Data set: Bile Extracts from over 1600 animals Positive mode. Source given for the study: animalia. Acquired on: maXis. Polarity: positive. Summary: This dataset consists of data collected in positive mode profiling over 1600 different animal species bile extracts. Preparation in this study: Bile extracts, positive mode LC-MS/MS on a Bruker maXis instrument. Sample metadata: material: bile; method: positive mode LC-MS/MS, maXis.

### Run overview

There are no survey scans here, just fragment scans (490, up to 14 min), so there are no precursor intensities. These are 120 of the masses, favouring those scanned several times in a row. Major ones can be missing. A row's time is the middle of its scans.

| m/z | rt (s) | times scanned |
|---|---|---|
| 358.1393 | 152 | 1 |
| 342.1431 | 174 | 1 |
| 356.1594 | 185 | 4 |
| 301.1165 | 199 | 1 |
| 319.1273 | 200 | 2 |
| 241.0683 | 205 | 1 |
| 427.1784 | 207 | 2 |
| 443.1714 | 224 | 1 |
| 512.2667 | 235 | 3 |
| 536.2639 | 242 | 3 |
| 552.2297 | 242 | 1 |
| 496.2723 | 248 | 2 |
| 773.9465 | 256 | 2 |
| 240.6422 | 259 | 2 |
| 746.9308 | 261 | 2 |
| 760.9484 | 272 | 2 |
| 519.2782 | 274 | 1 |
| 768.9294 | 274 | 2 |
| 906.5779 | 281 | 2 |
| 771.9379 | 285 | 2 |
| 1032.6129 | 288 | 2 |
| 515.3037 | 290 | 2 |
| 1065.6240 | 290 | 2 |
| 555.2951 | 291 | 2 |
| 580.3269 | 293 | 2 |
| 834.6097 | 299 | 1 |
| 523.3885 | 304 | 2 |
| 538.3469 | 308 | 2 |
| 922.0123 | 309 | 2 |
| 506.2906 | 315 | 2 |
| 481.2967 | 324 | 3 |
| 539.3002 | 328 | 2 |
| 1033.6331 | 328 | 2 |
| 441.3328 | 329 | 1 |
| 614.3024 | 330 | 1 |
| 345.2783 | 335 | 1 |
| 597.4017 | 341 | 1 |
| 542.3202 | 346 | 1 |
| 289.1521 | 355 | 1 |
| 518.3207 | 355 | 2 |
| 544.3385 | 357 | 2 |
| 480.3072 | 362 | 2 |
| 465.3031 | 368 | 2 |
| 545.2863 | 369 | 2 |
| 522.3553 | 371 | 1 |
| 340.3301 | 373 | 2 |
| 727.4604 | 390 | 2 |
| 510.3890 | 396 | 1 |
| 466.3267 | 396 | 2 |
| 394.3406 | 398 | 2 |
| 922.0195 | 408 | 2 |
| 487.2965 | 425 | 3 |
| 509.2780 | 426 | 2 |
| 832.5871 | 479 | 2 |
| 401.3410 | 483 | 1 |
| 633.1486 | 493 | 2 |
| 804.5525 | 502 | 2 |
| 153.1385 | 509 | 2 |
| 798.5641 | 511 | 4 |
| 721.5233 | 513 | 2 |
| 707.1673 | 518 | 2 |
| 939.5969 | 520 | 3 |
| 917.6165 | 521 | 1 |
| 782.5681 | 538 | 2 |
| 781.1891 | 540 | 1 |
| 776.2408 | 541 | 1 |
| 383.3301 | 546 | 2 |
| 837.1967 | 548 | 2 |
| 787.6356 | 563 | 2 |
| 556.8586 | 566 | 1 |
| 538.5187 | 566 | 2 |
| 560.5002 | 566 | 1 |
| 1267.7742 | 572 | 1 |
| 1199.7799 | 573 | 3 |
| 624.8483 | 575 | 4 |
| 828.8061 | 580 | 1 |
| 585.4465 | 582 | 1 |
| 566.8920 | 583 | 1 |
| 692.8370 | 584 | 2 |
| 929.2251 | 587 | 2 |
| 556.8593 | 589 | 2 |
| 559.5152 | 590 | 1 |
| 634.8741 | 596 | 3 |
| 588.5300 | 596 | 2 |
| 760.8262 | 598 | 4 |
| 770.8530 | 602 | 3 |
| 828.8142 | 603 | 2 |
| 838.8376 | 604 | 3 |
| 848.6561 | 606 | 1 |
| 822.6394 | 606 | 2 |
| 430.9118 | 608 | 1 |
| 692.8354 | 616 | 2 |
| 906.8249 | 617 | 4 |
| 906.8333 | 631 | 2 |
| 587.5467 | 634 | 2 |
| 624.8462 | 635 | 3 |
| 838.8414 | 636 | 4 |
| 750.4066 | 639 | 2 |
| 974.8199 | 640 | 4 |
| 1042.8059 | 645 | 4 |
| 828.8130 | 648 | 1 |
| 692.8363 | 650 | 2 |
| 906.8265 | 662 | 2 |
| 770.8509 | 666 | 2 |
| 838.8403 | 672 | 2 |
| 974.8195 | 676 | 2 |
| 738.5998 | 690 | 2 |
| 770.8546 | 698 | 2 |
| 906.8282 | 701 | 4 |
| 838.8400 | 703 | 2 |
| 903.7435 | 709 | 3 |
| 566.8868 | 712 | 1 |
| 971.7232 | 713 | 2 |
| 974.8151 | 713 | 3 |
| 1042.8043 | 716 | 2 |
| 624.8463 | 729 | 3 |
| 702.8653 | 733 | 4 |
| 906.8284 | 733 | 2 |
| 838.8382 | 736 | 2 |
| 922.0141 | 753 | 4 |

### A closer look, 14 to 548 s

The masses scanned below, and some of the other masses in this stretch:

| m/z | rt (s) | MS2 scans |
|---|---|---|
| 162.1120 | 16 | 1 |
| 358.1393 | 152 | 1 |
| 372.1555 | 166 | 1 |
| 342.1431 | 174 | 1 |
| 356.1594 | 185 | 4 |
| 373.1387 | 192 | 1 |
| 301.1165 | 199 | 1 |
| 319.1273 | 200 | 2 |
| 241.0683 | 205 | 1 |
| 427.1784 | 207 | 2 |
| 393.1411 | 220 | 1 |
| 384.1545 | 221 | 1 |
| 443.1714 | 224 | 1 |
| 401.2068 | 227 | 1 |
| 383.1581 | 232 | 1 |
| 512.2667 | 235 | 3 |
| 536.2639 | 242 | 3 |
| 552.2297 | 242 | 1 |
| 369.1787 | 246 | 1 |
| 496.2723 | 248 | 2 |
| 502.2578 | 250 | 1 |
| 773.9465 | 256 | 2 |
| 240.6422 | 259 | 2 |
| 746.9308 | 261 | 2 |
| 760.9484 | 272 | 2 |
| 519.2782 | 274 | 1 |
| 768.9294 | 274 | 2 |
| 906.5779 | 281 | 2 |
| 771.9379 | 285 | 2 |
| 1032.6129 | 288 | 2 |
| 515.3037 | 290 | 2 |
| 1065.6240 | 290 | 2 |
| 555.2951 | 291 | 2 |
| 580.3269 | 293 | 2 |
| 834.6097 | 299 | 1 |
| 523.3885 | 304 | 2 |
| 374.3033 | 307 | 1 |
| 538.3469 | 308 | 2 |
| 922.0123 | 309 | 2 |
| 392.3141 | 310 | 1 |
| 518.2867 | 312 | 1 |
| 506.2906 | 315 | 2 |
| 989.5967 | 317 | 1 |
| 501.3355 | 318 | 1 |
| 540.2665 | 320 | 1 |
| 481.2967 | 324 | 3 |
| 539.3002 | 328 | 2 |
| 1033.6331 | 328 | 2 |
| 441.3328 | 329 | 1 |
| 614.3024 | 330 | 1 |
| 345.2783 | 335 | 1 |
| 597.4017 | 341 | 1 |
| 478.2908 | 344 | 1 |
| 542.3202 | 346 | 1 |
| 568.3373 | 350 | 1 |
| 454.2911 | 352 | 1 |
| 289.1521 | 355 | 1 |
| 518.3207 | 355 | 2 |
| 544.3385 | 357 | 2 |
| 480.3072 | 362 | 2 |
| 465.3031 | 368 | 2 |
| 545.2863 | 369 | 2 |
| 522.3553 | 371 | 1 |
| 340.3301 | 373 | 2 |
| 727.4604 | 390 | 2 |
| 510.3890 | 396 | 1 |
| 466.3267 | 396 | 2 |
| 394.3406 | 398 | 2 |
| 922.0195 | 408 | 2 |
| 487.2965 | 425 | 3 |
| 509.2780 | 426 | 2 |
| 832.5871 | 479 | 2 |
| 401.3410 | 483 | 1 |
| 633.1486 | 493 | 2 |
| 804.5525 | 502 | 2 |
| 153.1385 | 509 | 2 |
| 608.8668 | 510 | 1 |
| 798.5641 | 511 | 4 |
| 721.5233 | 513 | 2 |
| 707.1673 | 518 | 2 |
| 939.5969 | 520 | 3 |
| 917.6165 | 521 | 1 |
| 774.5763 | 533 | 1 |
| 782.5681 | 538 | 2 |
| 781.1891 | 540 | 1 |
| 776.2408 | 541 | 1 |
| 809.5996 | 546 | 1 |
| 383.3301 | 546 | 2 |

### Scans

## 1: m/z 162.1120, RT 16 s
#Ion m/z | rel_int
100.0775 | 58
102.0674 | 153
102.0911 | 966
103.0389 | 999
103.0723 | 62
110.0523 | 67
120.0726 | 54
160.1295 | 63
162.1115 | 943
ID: Composition C7H16NO3+; not identified further. Estimated probability 1.00.
Fragment ions:
- 162.1115 precursor
- 103.0389 C4H7O3+
- 102.0911 C5H12NO+

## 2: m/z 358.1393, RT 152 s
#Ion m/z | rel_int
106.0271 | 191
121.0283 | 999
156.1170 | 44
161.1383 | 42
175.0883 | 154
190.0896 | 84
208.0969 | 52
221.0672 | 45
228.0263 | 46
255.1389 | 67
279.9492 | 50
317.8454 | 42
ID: Likely formula C18H19N3O5 ([M+H]+, ion C18H20N3O5+). Estimated probability 0.95. Likely class: Carboxylic acids and derivatives.
Fragment ions:
- 208.0969 C11H14NO3+
- 121.0283 C7H5O2+
- 106.0271 C6H4NO+

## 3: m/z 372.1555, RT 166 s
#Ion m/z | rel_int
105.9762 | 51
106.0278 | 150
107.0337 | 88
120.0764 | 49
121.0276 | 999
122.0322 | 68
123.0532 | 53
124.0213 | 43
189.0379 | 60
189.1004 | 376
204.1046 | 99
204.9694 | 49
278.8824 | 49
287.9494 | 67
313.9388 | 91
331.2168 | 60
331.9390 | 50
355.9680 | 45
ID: Tentative composition C19H22N3O5+. A better scan would help confirm this. Estimated probability 0.66.
Fragment ions:
- 189.1004 C11H13N2O+
- 121.0276 C7H5O2+
- 120.0764 C3H10N3O2+
- 107.0337 C3H7O4+
- 106.0278 C6H4NO+
- 105.9762 CNO5+

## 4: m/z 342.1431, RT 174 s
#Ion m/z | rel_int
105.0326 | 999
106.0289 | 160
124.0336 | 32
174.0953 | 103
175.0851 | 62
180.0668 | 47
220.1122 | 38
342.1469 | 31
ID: Likely formula C18H19N3O4 ([M+H]+, ion C18H20N3O4+). Estimated probability 0.97. Likely class: Carboxylic acids and derivatives.
Structure candidates for C18H19N3O4 [M+H]+, most likely first:
- O=C(NCCCC(NC(=O)c1cccnc1)C(=O)O)c1ccccc1 (in silico): 14%
- O=C(NCCCC(NC(=O)c1ccccc1)C(=O)O)c1cccnc1 (in silico): 11%
- something else: 75%
Fragment ions:
- 342.1469 precursor
- 175.0851 C10H11N2O+
- 106.0289 C6H4NO+
- 105.0326 C7H5O+

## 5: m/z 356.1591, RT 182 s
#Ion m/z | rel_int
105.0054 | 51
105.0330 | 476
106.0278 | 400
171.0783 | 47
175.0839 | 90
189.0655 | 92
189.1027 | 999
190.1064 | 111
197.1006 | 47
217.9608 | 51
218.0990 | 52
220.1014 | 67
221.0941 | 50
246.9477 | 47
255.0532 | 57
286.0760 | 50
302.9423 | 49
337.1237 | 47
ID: Likely formula C19H21N3O4 ([M+H]+, ion C19H22N3O4+). Estimated probability 0.74.
Fragment ions:
- 221.0941 C16H13O+
- 189.1027 C11H13N2O+
- 189.0655 C10H9N2O2+
- 106.0278 C6H4NO+
- 105.0330 C7H5O+

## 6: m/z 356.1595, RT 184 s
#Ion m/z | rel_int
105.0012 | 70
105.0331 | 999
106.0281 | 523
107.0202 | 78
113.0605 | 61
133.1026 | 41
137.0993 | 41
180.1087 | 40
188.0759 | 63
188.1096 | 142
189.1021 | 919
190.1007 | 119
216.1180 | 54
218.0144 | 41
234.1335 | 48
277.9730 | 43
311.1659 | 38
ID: Likely formula C19H21N3O4 ([M+H]+, ion C19H22N3O4+). Estimated probability 0.74.
Fragment ions:
- 189.1021 C11H13N2O+
- 106.0281 C6H4NO+
- 105.0331 C7H5O+

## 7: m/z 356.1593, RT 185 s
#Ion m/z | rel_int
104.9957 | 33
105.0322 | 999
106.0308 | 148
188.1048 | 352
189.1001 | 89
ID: Likely formula C19H21N3O4 ([M+H]+, ion C19H22N3O4+). Estimated probability 0.88.
Structure candidates for C19H21N3O4 [M+H]+, most likely first:
- O=C(NCCCCC(NC(=O)c1cccnc1)C(=O)O)c1ccccc1 (in silico): 17%
- O=C(NCCCCC(NC(=O)c1ccccc1)C(=O)O)c1cccnc1 (in silico): 4%
- something else: 79%
Fragment ions:
- 189.1001 C11H13N2O+
- 188.1048 C12H14NO+
- 105.0322 C7H5O+

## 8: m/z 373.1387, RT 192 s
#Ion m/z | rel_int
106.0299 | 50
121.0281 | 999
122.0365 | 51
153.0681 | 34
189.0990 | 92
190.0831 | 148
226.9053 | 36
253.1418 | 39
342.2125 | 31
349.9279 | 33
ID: Formula candidates: C19H21N2O6+ 0.64. The first would be C19H20N2O6 as [M+H]+. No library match.

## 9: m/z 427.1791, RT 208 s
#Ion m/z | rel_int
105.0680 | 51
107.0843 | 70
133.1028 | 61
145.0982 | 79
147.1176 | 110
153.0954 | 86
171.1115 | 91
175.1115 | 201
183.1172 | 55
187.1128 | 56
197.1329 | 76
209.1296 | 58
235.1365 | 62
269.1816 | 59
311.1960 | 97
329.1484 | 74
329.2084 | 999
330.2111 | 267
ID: Likely formula C21H30O7S ([M+H]+, ion C21H31O7S+). Estimated probability 0.73.
Fragment ions:
- 329.2084 C21H29O3+
- 235.1365 C11H23O3S+
- 209.1296 C16H17+
- 197.1329 C15H17+
- 187.1128 C10H19OS+
- 183.1172 C14H15+
- 175.1115 C12H15O+
- 133.1028 C7H17S+
- 107.0843 C8H11+
- 105.0680 C8H9+

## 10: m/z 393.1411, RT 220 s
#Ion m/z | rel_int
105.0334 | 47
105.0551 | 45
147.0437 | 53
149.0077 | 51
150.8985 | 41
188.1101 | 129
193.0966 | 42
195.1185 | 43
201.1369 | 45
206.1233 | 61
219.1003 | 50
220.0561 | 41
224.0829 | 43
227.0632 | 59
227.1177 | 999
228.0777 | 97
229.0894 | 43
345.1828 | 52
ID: Tentative composition C20H22N2NaO5+. Another ion of the same compound would help confirm this. Estimated probability 0.87.
Fragment ions:
- 227.1177 C14H15N2O+
- 220.0561 C9H11NNaO4+
- 219.1003 C13H15O3+
- 201.1369 C13H17N2+
- 147.0437 C9H7O2+
- 105.0551 C4H9O3+
- 105.0334 C7H5O+

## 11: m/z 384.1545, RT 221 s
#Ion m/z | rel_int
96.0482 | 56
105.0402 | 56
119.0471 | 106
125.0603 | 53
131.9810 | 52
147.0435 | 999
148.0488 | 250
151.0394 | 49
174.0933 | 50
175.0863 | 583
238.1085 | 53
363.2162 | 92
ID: Tentative composition C20H22N3O5+. Estimated probability 0.56.
Fragment ions:
- 175.0863 C10H11N2O+
- 151.0394 C8H7O3+
- 147.0435 C9H7O2+
- 125.0603 C7H9O2+

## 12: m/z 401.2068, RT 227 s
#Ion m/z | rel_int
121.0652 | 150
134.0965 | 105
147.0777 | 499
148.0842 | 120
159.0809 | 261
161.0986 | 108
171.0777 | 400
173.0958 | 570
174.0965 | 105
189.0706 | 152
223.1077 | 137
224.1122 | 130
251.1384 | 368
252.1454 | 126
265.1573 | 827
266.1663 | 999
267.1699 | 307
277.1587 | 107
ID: Fragments with one fitting formula: 134.0965 C9H12N+, 121.0652 C8H9O+. No formula scored well. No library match.

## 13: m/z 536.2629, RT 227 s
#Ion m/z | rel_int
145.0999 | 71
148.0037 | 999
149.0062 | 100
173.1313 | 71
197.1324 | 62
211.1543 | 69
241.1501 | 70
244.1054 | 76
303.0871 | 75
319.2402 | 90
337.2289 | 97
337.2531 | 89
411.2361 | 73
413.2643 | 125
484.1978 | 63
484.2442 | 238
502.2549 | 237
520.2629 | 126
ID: Tentative composition C26H43NNaO7S+. Estimated probability 0.81. Likely class: Steroids and steroid derivatives.
Fragment ions:
- 173.1313 C13H17+
- 148.0037 C2H7NNaO3S+
- 145.0999 C11H13+

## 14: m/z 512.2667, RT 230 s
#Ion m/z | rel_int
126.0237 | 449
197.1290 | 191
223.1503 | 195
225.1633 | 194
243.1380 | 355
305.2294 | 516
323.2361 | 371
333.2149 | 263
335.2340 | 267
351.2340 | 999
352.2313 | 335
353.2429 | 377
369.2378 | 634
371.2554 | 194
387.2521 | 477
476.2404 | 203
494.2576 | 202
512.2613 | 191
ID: Likely formula C26H41NO7S ([M+H]+, ion C26H42NO7S+). Estimated probability 0.82. Likely class: Steroids and steroid derivatives.
Structure candidates for C26H41NO7S [M+H]+, most likely first:
- CC(CCC(=O)NCCS(=O)(=O)O)C1CCC2C3C(O)CC4CC(=O)CCC4(C)C3CC(=O)C12C (in silico): 11%
- something else: 89%
Fragment ions:
- 512.2613 precursor
- 494.2576 C26H40NO6S+
- 476.2404 C26H38NO5S+
- 371.2554 C24H35O3+
- 369.2378 C24H33O3+
- 353.2429 C24H33O2+
- 335.2340 C24H31O+
- 225.1633 C17H21+
- 223.1503 C14H23S+

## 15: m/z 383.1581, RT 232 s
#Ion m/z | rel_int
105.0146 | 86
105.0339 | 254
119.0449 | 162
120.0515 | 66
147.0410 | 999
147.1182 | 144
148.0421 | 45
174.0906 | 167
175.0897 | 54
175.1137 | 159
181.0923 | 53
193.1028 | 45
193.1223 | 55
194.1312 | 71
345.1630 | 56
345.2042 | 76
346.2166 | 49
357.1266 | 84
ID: Tentative composition C21H23N2O5+.

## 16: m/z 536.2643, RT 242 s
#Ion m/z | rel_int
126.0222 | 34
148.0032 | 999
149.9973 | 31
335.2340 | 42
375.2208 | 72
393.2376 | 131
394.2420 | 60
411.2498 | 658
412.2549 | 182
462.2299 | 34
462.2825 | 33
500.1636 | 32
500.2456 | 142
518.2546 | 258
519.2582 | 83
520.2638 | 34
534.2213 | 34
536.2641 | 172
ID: [M+Na]+ of C26H43NO7S; a weak lead is CC(CCC(=O)NCCS(=O)(=O)O)C1CCC2C3C(O)CC4CC(O)CCC4(C)C3CC(=O)C12C or something close to it. Estimated probability 0.61. Likely class: Steroids and steroid derivatives.
Fragment ions:
- 536.2641 precursor
- 518.2546 C26H41NNaO6S+

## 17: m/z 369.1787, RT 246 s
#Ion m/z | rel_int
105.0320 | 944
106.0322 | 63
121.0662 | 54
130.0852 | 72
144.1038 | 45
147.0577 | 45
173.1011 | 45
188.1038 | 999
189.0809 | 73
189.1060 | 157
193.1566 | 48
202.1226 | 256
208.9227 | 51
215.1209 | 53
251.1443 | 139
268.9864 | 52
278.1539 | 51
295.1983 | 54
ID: Likely formula C21H24N2O4 ([M+H]+, ion C21H25N2O4+). Estimated probability 0.94.
Fragment ions:
- 278.1539 C19H20NO+
- 202.1226 C13H16NO+
- 193.1566 C13H21O+
- 130.0852 C6H12NO2+
- 105.0320 C7H5O+

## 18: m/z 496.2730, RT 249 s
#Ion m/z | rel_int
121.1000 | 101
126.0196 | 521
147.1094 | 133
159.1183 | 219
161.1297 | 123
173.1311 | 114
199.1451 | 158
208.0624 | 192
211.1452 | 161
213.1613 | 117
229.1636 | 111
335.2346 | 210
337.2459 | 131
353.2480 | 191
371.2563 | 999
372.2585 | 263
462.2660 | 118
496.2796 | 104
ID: Tentative composition C26H42NO6S+. Estimated probability 0.90. Likely class: Steroids and steroid derivatives.
Fragment ions:
- 335.2346 C24H31O+
- 213.1613 C16H21+
- 211.1452 C16H19+
- 208.0624 C7H14NO4S+
- 173.1311 C13H17+
- 159.1183 C9H19S+
- 121.1000 C9H13+

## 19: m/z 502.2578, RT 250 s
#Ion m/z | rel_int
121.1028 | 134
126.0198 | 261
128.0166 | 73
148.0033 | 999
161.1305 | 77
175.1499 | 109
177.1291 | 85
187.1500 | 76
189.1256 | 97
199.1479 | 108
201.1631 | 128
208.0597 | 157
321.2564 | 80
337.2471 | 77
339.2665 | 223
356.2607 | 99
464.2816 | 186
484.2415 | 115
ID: Tentative composition C26H41NNaO5S+. Another ion of the same compound would help confirm this. Estimated probability 0.84.
Fragment ions:
- 356.2607 C20H38NO2S+
- 337.2471 C22H34NaO+
- 208.0597 C10H10NO4+
- 201.1631 C15H21+
- 199.1479 C15H19+
- 189.1256 C13H17O+
- 187.1500 C11H23S+
- 177.1291 C9H21OS+
- 175.1499 C10H23S+
- 128.0166 C5H6NOS+

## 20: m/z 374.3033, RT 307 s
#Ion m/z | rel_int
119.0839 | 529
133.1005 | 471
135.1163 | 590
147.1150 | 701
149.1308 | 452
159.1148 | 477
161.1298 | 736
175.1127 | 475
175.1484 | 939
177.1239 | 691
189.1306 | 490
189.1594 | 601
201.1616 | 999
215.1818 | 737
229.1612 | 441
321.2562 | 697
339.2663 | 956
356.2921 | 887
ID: Tentative composition C24H40NO2+. Estimated probability 0.70.
Fragment ions:
- 356.2921 C24H38NO+
- 339.2663 C24H35O+
- 321.2562 C24H33+
- 201.1616 C15H21+
- 175.1484 C13H19+
- 159.1148 C12H15+
- 149.1308 C11H17+
- 147.1150 C11H15+
- 135.1163 C10H15+
- 133.1005 C10H13+
- 119.0839 C9H11+

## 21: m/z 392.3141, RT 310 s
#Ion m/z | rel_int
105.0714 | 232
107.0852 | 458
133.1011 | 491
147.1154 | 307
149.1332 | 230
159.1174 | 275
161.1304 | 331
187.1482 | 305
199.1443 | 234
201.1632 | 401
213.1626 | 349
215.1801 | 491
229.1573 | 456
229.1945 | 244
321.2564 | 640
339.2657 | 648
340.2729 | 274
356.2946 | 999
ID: Composition C24H42NO3+; not identified further. Estimated probability 0.93. Likely class: Steroids and steroid derivatives.
Fragment ions:
- 356.2946 C24H38NO+
- 339.2657 C24H35O+
- 321.2564 C24H33+
- 229.1945 C17H25+
- 213.1626 C16H21+
- 201.1632 C15H21+
- 187.1482 C14H19+
- 161.1304 C12H17+
- 147.1154 C11H15+
- 133.1011 C10H13+
- 107.0852 C8H11+

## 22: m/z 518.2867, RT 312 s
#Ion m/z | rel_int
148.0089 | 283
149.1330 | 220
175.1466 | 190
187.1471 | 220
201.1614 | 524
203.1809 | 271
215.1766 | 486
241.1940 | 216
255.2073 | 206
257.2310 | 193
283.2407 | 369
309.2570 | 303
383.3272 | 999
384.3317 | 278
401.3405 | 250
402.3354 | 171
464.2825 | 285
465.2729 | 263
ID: Tentative composition C25H45NO8P+.

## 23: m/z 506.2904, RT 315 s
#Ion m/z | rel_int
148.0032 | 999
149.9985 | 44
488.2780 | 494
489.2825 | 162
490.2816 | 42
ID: Composition C26H45NNaO5S+; not identified further. Estimated probability 1.00.
Fragment ions:
- 488.2780 C26H43NNaO4S+
- 149.9985 C5H5NNaOS+

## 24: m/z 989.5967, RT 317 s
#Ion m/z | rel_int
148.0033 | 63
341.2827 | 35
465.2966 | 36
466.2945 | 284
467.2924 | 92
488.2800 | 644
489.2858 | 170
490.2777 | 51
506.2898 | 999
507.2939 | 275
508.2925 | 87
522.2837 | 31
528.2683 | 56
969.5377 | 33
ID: Composition C52H90N2NaO10S2+; not identified further. Estimated probability 1.00. Likely class: Steroids and steroid derivatives.

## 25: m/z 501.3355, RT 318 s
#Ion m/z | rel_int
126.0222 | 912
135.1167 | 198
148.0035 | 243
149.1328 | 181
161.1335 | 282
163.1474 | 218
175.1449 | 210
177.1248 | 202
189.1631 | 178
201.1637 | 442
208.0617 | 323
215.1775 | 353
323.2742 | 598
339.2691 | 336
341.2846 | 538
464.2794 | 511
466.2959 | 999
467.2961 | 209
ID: [M+NH4]+ of C26H45NO5S: Taurolithocholic acid, CC(CCC(=O)NCCS(=O)(=O)O)C1CCC2C3CCC4CC(O)CCC4(C)C3CCC12C, or an isomer much like it. Estimated probability 0.97. Likely class: Steroids and steroid derivatives.
Structure candidates for C26H45NO5S [M+NH4]+, most likely first:
- Taurolithocholic acid, CC(CCC(=O)NCCS(=O)(=O)O)C1CCC2C3CCC4CC(O)CCC4(C)C3CCC12C: 23%
- CC(CCC(=O)NCCS(=O)(=O)O)C1CCC2C3C(O)CC4CCCCC4(C)C3CCC12C: 6%
- CC(CCC(=O)NCCS(=O)(=O)O)C1CCC2C3CCC4CC(O)CCC4(C)C3CC(C)C12: 4%
- something else: 67%
Fragment ions:
- 466.2959 C26H44NO4S+
- 215.1775 C16H23+
- 208.0617 C7H14NO4S+
- 201.1637 C15H21+
- 189.1631 C14H21+
- 163.1474 C12H19+
- 149.1328 C11H17+
- 135.1167 C10H15+
- 126.0222 C2H8NO3S+

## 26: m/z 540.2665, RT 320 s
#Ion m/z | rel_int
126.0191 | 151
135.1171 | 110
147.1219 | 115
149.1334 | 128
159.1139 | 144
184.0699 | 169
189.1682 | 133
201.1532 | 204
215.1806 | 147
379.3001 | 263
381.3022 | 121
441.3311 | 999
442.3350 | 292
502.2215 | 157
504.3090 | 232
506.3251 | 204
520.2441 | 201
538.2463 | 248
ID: Fragments with one fitting formula: 147.1219 C5H15N4O+, 135.1171 C10H15+, 126.0191 C5H4NO3+. No formula scored well. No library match.

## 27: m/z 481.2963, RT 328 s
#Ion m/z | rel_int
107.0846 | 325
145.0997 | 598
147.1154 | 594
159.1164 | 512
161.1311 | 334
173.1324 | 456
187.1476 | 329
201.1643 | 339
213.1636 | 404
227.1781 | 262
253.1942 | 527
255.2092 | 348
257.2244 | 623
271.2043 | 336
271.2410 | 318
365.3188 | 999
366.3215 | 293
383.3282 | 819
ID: Composition C27H45O5S+; not identified further. Estimated probability 0.91. Likely class: Steroids and steroid derivatives.
Fragment ions:
- 383.3282 C27H43O+
- 365.3188 C24H45S+
- 271.2410 C20H31+
- 271.2043 C19H27O+
- 257.2244 C19H29+
- 255.2092 C19H27+
- 253.1942 C19H25+
- 227.1781 C17H23+
- 213.1636 C16H21+
- 201.1643 C15H21+
- 187.1476 C14H19+
- 173.1324 C13H17+
- 161.1311 C12H17+
- 159.1164 C12H15+
- 147.1154 C11H15+
- 145.0997 C11H13+
- 107.0846 C8H11+

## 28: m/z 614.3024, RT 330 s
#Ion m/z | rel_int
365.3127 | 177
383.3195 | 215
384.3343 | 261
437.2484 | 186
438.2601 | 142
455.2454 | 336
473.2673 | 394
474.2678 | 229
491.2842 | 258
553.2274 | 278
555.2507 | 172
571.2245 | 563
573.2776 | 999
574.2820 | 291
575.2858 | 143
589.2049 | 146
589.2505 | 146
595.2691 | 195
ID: No formula scored well. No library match.

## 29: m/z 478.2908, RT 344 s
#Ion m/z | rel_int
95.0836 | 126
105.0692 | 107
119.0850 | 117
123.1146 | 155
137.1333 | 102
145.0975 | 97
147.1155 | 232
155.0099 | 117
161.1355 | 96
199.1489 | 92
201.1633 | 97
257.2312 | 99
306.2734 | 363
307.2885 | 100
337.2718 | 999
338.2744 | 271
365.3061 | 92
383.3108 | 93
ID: Lipid: LPE 18:2 (C23H44NO7P, [M+H]+).
Fragment ions:
- 383.3108 C23H43O4+
- 337.2718 C21H37O3+
- 201.1633 C15H21+
- 155.0099 C3H8O5P+
- 147.1155 C11H15+
- 119.0850 C9H11+
- 105.0692 C8H9+

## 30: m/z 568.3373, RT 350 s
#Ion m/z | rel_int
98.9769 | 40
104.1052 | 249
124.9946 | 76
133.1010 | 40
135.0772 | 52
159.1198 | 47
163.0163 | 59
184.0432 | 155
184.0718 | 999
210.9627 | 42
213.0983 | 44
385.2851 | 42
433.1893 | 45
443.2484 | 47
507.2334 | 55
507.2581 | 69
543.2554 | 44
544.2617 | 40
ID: Fragments are those of a lysophosphatidylcholine. Mass fits LPC 22:6, C30H50NO7P, as [M+H]+.
Fragment ions:
- 184.0718 C5H15NO4P+
- 133.1010 C10H13+
- 104.1052 C5H14NO+

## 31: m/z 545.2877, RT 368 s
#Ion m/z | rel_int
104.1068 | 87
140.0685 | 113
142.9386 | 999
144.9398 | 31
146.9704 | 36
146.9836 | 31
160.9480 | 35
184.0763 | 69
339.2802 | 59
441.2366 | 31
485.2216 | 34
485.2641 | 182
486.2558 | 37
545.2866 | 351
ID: Mass differences fit C2H4O2 to 485.2641. Fragments with one fitting formula: 104.1068 C5H14NO+. No formula scored well. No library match.

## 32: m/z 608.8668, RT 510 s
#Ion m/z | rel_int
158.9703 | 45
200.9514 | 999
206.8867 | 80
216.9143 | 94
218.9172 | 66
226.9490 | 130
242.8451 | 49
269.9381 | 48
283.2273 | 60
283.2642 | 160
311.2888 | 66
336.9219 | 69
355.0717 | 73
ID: Reads as inorganic or metal-containing ion. Estimated probability 0.80.

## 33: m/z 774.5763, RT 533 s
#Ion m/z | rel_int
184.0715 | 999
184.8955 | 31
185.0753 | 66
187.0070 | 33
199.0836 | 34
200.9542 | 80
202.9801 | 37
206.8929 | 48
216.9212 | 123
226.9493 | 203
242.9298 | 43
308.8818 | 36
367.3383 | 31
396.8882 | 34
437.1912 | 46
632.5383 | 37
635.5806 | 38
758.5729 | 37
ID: Tentatively the lipid PC O-38:6 (C46H82NO7P, [M+H-H2O]+). Estimated probability 0.59.
Fragment ions:
- 184.0715 C5H15NO4P+

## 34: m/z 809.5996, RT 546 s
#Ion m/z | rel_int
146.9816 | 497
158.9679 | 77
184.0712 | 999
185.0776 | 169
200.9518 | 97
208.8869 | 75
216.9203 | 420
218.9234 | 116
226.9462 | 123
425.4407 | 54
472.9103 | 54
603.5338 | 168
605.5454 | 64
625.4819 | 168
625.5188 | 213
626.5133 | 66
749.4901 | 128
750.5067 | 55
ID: [M+NH4]+ of PC 34:1;O2, C42H82NO10P.

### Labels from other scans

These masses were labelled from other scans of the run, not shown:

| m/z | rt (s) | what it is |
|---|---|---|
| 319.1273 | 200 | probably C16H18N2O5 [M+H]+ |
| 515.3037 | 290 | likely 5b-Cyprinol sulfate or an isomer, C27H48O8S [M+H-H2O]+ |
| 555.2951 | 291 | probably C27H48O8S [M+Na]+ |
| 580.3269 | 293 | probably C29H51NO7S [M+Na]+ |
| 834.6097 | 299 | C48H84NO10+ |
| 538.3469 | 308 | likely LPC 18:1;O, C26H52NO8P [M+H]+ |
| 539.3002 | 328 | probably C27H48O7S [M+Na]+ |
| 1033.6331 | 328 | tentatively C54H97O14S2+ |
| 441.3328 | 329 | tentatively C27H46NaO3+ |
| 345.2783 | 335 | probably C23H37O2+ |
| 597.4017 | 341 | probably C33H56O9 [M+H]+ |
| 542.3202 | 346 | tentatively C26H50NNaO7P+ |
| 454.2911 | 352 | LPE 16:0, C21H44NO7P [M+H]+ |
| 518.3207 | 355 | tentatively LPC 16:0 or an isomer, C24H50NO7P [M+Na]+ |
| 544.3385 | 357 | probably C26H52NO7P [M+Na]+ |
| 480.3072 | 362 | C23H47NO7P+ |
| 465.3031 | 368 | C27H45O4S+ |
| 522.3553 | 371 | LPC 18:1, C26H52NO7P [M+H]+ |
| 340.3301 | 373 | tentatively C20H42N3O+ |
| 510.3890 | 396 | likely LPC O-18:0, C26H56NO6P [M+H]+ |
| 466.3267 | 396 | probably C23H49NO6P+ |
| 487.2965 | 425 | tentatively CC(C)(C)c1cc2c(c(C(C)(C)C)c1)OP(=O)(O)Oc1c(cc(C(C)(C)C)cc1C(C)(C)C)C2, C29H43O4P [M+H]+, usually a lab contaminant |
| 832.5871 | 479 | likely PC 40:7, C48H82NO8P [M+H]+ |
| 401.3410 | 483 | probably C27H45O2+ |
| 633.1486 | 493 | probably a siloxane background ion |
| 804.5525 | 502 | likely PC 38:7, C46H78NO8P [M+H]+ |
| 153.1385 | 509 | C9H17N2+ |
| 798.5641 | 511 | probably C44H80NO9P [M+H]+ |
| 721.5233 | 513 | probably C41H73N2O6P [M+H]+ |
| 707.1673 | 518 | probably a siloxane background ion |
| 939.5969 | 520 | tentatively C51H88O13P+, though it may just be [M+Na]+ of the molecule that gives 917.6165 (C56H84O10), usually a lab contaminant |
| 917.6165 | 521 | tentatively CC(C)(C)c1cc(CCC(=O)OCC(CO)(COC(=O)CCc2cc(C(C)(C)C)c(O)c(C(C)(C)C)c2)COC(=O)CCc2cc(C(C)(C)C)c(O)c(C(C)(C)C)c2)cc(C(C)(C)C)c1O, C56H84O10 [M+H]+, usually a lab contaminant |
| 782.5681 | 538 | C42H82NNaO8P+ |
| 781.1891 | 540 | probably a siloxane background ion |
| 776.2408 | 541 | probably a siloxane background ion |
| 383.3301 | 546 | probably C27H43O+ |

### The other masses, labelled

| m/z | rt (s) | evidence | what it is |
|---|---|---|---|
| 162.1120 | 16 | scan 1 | C7H16NO3+ |
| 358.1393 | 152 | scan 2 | probably C18H19N3O5 [M+H]+ |
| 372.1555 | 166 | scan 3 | tentatively C19H22N3O5+ |
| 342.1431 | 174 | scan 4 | probably C18H19N3O4 [M+H]+ |
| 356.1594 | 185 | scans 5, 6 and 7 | probably C19H21N3O4 [M+H]+ |
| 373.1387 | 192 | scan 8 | unknown |
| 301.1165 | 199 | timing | probably [M+H-H2O]+ of the molecule that gives 319.1273 (C16H18N2O5) |
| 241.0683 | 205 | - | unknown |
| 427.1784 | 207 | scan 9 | probably C21H30O7S [M+H]+ |
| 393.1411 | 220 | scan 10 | tentatively C20H22N2NaO5+ |
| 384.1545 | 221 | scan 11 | tentatively C20H22N3O5+ |
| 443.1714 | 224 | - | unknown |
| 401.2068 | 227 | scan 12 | unknown |
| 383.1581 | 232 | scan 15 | tentatively C21H23N2O5+ |
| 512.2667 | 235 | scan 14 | probably C26H41NO7S [M+H]+ |
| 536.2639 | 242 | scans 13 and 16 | tentatively CC(CCC(=O)NCCS(=O)(=O)O)C1CCC2C3C(O)CC4CC(O)CCC4(C)C3CC(=O)C12C or an isomer, C26H43NO7S [M+Na]+ |
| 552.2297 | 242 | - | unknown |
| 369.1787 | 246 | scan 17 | probably C21H24N2O4 [M+H]+ |
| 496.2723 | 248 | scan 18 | tentatively C26H42NO6S+ |
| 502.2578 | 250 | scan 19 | tentatively C26H41NNaO5S+ |
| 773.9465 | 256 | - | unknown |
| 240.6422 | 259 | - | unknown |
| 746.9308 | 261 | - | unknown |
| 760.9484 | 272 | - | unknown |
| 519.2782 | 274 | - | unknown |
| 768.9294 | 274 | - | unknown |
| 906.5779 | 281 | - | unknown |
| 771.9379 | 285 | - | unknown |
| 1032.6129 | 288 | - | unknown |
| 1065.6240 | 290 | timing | probably [2M+H]+ of the molecule that gives 515.3037 (likely 5b-Cyprinol sulfate or an isomer) |
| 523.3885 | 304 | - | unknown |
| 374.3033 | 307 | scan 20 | tentatively C24H40NO2+ |
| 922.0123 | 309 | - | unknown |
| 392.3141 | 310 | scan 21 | C24H42NO3+ |
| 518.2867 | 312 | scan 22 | tentatively C25H45NO8P+ |
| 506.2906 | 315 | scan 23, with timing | probably [M+Na]+ of the molecule that gives 501.3355 (Taurolithocholic acid or an isomer) |
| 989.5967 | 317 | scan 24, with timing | probably [2M+Na]+ of the molecule that gives 501.3355 (Taurolithocholic acid or an isomer) |
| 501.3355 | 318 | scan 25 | Taurolithocholic acid or an isomer, C26H45NO5S [M+NH4]+ |
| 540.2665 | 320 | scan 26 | unknown |
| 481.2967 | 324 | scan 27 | C27H45O5S+ |
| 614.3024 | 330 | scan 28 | unknown |
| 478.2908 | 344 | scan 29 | LPE 18:2, C23H44NO7P [M+H]+ |
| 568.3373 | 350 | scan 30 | LPC 22:6, C30H50NO7P [M+H]+ |
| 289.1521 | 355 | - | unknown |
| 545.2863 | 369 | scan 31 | unknown |
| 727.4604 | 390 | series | probably a PEG-type polymer or detergent, in a series with steps of C2H4O |
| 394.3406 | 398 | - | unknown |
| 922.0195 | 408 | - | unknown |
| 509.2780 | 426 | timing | probably [M+Na]+ of the molecule that gives 487.2965 (C29H43O4P), usually a lab contaminant |
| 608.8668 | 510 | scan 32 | probably an inorganic or metal-containing ion |
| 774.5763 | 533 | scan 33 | tentatively PC O-38:6, C46H82NO7P [M+H-H2O]+ |
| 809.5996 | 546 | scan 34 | likely PC 34:1;O2, C42H82NO10P [M+NH4]+ |

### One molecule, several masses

- At 200 s, 2 masses probably come from one molecule, C16H18N2O5: 319.1273 [M+H]+ and 301.1165 [M+H-H2O]+.
- At 290 s, 2 masses probably come from one molecule, likely 5b-Cyprinol sulfate or an isomer (C27H48O8S): 515.3037 [M+H-H2O]+ and 1065.6240 [2M+H]+.
- At 318 s, 3 masses probably come from one molecule, Taurolithocholic acid or an isomer (C26H45NO5S): 501.3355 [M+NH4]+, 506.2906 [M+Na]+ and 989.5967 [2M+Na]+.
- At 425 s, 2 masses probably come from one molecule, tentatively CC(C)(C)c1cc2c(c(C(C)(C)C)c1)OP(=O)(O)Oc1c(cc(C(C)(C)C)cc1C(C)(C)C)C2 (C29H43O4P), usually a lab contaminant: 487.2965 [M+H]+ and 509.2780 [M+Na]+.